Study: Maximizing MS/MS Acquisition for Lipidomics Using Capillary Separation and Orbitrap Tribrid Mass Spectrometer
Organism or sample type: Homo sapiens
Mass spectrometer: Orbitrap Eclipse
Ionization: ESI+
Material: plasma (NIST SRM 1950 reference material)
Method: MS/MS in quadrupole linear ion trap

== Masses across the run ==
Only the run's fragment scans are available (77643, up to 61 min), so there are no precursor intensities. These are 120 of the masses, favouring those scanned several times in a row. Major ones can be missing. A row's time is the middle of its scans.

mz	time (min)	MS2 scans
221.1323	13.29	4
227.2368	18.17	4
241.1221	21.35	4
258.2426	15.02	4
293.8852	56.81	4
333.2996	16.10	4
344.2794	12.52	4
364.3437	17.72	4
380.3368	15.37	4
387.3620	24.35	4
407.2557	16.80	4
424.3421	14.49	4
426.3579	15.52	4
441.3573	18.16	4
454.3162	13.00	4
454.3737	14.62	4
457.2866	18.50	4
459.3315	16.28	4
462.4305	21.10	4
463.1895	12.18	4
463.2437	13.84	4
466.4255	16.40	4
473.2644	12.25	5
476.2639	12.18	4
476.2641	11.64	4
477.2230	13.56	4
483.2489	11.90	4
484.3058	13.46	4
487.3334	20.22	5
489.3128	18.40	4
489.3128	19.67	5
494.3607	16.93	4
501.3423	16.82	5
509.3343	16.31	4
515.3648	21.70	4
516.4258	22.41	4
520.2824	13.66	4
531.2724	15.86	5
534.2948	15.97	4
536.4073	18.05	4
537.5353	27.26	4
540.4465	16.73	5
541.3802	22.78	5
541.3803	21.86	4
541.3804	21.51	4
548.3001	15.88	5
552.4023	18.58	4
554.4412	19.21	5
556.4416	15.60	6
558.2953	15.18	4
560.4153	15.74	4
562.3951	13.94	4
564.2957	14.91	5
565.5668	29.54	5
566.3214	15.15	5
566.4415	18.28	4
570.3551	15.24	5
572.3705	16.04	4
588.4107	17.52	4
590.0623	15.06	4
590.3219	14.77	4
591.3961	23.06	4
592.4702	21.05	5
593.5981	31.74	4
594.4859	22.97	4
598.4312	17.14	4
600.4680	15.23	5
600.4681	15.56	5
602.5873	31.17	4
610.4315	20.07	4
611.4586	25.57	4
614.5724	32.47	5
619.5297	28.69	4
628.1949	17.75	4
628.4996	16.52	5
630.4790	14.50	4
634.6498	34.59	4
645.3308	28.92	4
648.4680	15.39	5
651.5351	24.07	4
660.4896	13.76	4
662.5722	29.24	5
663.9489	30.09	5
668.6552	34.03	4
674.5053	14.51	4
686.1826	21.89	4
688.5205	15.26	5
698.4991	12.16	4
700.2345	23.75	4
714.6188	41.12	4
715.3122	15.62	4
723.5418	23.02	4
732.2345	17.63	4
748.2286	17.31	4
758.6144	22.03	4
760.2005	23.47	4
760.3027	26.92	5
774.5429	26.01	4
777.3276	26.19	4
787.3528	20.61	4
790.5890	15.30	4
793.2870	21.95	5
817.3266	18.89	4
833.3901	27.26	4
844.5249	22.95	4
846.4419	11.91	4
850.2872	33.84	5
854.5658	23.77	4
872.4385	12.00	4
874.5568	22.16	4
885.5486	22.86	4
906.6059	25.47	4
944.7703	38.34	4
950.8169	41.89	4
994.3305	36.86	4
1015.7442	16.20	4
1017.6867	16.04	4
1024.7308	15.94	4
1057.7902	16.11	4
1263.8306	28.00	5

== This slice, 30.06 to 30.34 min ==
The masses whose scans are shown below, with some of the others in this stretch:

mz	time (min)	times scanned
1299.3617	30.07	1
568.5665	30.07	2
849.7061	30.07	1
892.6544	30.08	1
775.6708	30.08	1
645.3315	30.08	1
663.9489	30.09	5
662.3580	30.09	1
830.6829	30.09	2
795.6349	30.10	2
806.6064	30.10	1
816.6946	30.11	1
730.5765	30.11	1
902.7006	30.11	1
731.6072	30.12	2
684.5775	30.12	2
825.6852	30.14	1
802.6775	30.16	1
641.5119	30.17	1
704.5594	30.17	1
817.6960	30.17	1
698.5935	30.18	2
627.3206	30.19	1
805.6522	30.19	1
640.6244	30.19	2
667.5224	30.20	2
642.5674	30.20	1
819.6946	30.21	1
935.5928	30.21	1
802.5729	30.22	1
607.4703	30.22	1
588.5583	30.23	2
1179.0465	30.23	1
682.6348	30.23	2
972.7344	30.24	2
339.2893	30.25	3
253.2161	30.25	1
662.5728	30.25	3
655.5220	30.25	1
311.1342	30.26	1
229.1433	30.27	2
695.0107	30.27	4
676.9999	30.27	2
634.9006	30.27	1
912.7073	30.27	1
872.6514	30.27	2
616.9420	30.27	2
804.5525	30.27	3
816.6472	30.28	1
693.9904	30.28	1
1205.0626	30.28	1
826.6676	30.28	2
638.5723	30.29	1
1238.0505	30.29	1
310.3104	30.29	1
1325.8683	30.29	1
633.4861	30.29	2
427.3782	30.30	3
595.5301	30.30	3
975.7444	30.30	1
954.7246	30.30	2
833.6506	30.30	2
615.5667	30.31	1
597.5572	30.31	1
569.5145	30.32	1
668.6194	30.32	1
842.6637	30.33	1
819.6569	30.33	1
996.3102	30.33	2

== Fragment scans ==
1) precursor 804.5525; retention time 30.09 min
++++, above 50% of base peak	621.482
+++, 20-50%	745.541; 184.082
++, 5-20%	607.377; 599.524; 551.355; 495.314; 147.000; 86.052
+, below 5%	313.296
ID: Ion formula probably C44H80NNaO8P+. Confidence 0.61. Likely class: Glycerophospholipids.
Annotated peaks:
- 745.541 C44H76NO6P+•

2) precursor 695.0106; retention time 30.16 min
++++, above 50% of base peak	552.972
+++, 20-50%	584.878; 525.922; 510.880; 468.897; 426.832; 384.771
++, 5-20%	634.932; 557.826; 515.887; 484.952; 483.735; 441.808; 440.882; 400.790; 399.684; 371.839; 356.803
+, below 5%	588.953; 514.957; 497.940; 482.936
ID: Likely inorganic or metal-containing ion. Confidence 0.65.

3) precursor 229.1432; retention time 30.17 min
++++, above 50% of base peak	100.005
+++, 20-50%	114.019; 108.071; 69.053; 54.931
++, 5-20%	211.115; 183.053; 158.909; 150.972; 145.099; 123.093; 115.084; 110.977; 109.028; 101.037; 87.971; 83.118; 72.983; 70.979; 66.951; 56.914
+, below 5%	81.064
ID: Ion formula probably C12H21O4+. Another ion of the same compound would help confirm this. Much of the strong signal is not assigned to this ion.

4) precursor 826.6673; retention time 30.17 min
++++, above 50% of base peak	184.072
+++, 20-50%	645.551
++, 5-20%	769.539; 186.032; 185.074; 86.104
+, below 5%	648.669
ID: Lipid: PC O-40:3 (C48H92NO7P, [M+H]+).
Annotated peaks:
- 184.072 C5H15NO4P+

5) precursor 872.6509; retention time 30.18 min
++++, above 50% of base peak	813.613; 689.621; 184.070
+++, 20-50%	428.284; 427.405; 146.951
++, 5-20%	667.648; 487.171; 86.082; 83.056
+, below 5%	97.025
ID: C50H92NNaO7P+; most likely C50H92NO7P as [M+Na]+. No structure assigned. This scan alone may not settle the call. Confidence 0.79.
Annotated peaks:
- 97.025 C3H6NaO2+

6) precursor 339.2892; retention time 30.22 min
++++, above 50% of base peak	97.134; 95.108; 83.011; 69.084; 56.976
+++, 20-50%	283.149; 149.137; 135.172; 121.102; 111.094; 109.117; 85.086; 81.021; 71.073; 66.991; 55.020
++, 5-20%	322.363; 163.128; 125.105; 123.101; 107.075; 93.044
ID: Ion formula C21H39O3+; adduct and structure open. This scan alone may not settle the call. Much of the strong signal is not assigned to this ion.

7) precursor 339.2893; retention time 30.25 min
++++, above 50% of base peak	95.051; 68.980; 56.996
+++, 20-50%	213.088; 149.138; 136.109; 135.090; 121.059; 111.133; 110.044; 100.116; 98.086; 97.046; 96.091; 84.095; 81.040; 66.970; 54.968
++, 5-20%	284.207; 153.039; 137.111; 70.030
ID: Ion formula C21H39O3+; adduct and structure open. This scan alone may not settle the call. Much of the strong signal is not assigned to this ion.

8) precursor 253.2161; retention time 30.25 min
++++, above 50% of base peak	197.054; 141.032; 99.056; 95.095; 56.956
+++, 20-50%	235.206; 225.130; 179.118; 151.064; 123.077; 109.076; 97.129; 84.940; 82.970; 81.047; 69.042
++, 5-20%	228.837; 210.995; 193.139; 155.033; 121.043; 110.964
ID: Ion formula probably C16H29O2+. Much of the strong signal is not assigned to this ion.

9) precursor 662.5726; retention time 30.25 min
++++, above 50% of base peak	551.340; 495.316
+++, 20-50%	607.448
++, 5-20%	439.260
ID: Ion formula C41H76NO5+; adduct and structure open. This scan alone may not settle the call. Much of the strong signal is not assigned to this ion.

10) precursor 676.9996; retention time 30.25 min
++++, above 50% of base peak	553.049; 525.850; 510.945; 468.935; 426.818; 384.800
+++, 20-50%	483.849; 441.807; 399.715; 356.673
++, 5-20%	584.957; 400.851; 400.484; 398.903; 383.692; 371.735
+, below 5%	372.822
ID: Likely inorganic or metal-containing ion. Confidence 0.65.

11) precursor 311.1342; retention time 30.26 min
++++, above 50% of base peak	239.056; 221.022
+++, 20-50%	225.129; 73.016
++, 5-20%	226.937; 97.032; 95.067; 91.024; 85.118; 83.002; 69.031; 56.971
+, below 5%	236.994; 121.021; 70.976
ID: Likely siloxane background ion. This scan alone may not settle the call. Confidence 0.93.

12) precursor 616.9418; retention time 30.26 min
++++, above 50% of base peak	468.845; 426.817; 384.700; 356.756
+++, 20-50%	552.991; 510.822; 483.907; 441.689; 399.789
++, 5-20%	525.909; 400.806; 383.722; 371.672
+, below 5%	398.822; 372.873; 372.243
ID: Likely inorganic or metal-containing ion. Confidence 0.65.

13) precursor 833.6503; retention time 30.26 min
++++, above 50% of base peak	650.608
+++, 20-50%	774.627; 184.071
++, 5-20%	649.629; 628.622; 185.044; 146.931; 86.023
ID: C47H91N2NaO6P+; most likely C47H91N2O6P as [M+Na]+. No structure assigned. Confidence 0.89. Likely class: Sphingolipids. This scan alone may not settle the call.
Annotated peaks:
- 86.023 C3H4NO2+

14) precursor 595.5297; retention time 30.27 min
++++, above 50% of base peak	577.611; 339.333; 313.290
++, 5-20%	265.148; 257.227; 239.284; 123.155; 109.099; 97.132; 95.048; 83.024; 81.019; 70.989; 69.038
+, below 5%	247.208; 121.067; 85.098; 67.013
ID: Ion formula C37H71O5+; adduct and structure open. This scan alone may not settle the call. Much of the strong signal is not assigned to this ion.

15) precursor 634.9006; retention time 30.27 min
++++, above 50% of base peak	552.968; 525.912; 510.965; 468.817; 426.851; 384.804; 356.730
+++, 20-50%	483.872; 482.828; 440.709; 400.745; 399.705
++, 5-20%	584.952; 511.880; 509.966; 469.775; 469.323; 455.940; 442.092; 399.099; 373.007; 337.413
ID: Likely inorganic or metal-containing ion. Confidence 0.65.

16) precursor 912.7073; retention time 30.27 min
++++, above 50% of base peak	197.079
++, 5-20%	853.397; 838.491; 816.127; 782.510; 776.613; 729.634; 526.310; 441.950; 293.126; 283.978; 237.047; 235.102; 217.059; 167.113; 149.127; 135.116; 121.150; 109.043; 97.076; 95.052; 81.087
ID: Ion formula probably C59H94NO6+.

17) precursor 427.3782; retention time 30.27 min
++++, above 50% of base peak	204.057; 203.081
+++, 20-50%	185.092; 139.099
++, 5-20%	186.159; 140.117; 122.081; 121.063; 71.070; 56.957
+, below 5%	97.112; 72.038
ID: Ion formula C26H51O4+; adduct and structure open. This scan alone may not settle the call. Much of the strong signal is not assigned to this ion.

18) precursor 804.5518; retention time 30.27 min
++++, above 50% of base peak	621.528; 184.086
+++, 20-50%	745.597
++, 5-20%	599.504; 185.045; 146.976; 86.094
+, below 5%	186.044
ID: Ion formula probably C44H80NNaO8P+. This scan alone may not settle the call.

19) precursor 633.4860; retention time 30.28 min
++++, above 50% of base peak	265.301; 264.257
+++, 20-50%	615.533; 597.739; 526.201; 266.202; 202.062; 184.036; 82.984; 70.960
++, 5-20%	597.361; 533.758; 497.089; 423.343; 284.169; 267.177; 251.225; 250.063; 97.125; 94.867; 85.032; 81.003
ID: Ion formula probably C37H70KO5+. Another ion of the same compound would help confirm this.

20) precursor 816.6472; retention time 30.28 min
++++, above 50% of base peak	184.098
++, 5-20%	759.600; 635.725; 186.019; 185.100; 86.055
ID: Ion formula probably C46H91NO8P+.

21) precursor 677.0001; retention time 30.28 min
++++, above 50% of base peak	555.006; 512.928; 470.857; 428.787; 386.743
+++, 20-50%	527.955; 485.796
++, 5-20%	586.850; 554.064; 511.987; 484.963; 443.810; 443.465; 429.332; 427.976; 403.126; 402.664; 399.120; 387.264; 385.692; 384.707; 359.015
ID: Likely inorganic or metal-containing ion. Confidence 0.65.

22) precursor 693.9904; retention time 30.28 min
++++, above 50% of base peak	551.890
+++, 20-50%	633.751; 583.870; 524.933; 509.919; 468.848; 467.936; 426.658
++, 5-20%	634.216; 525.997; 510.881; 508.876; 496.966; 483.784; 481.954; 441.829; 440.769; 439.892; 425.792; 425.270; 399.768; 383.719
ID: Likely inorganic or metal-containing ion. Confidence 0.65.

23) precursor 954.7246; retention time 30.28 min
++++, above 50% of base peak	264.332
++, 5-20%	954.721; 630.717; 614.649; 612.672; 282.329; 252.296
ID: Ion formula probably C54H100NO12+. This scan alone may not settle the call. Much of the strong signal is not assigned to this ion.

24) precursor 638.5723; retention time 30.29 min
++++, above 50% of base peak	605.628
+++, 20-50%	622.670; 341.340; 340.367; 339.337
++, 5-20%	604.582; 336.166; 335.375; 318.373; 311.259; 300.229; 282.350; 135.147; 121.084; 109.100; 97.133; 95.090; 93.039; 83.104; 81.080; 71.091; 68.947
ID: Ion formula probably C39H76NO5+. Much of the strong signal is not assigned to this ion.

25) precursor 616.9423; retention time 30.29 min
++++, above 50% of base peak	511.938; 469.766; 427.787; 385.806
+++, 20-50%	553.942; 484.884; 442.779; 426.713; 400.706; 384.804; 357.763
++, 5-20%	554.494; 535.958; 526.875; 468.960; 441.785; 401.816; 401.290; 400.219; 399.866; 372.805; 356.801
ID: Likely inorganic or metal-containing ion. Confidence 0.65.

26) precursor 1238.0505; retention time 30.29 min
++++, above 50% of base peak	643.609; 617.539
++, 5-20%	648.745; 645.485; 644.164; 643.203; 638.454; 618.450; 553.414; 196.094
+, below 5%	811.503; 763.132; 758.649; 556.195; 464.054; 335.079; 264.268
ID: Ion formula probably C78H141O10+. Another ion of the same compound would help confirm this. Much of the strong signal is not assigned to this ion.

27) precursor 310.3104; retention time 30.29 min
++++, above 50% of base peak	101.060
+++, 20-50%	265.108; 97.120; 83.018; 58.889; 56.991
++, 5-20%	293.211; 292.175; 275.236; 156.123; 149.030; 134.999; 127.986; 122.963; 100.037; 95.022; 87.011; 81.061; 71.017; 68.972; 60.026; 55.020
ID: Ion formula probably C20H40NO+. Much of the strong signal is not assigned to this ion.

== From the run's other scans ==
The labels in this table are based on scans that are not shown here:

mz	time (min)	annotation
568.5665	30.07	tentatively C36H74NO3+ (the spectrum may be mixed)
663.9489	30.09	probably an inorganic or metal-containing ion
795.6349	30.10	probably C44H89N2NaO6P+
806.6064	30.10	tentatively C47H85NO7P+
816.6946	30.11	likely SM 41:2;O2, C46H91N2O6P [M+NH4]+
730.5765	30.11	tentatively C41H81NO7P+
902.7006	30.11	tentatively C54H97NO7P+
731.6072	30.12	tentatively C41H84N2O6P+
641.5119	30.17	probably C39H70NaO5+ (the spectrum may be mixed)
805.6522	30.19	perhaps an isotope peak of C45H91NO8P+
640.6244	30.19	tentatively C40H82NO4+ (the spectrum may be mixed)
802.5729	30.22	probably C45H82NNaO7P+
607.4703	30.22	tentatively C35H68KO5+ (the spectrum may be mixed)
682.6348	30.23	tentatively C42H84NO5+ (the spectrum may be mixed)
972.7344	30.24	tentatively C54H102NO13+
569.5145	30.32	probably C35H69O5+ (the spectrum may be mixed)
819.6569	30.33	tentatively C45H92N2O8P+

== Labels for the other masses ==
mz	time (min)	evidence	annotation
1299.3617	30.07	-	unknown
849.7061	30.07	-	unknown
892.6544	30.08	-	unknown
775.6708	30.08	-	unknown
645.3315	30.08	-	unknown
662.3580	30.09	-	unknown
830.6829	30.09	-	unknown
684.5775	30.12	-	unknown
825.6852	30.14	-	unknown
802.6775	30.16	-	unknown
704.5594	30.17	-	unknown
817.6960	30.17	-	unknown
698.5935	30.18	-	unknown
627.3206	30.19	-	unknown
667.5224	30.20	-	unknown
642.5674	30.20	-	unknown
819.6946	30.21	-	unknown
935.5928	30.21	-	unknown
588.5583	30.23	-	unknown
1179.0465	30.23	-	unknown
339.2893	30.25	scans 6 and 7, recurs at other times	probably C21H39O3+ (the spectrum may be mixed) (perhaps background, or a peak's tail)
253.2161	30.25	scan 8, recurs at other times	tentatively C16H29O2+ (the spectrum may be mixed) (perhaps background, or a peak's tail)
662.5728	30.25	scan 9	probably C41H76NO5+ (the spectrum may be mixed)
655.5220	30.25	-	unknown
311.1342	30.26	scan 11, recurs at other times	probably a siloxane background ion (perhaps background, or a peak's tail)
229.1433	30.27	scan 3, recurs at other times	tentatively C12H21O4+ (the spectrum may be mixed) (perhaps background, or a peak's tail)
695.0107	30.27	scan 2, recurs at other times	probably an inorganic or metal-containing ion (perhaps background, or a peak's tail)
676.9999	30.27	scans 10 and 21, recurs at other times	probably an inorganic or metal-containing ion (perhaps background, or a peak's tail)
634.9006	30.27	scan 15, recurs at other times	probably an inorganic or metal-containing ion (perhaps background, or a peak's tail)
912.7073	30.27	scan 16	tentatively C59H94NO6+
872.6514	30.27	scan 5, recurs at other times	probably C50H92NO7P [M+Na]+ (perhaps background, or a peak's tail)
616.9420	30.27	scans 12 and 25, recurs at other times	probably an inorganic or metal-containing ion (perhaps background, or a peak's tail)
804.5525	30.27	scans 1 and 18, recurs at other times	tentatively C44H80NNaO8P+ (perhaps background, or a peak's tail)
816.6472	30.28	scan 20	tentatively C46H91NO8P+
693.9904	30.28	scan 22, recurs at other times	probably an inorganic or metal-containing ion (perhaps background, or a peak's tail)
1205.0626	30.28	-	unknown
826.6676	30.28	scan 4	PC O-40:3, C48H92NO7P [M+H]+
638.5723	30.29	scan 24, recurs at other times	tentatively C39H76NO5+ (the spectrum may be mixed) (perhaps background, or a peak's tail)
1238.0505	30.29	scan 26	tentatively C78H141O10+ (the spectrum may be mixed)
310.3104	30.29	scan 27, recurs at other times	tentatively C20H40NO+ (the spectrum may be mixed) (perhaps background, or a peak's tail)
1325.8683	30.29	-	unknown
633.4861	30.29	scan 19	tentatively C37H70KO5+
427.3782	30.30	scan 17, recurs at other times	probably C26H51O4+ (the spectrum may be mixed) (perhaps background, or a peak's tail)
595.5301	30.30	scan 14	probably C37H71O5+ (the spectrum may be mixed)
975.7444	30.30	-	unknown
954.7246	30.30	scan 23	tentatively C54H100NO12+ (the spectrum may be mixed)
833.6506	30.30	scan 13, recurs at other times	probably C47H91N2O6P [M+Na]+ (perhaps background, or a peak's tail)
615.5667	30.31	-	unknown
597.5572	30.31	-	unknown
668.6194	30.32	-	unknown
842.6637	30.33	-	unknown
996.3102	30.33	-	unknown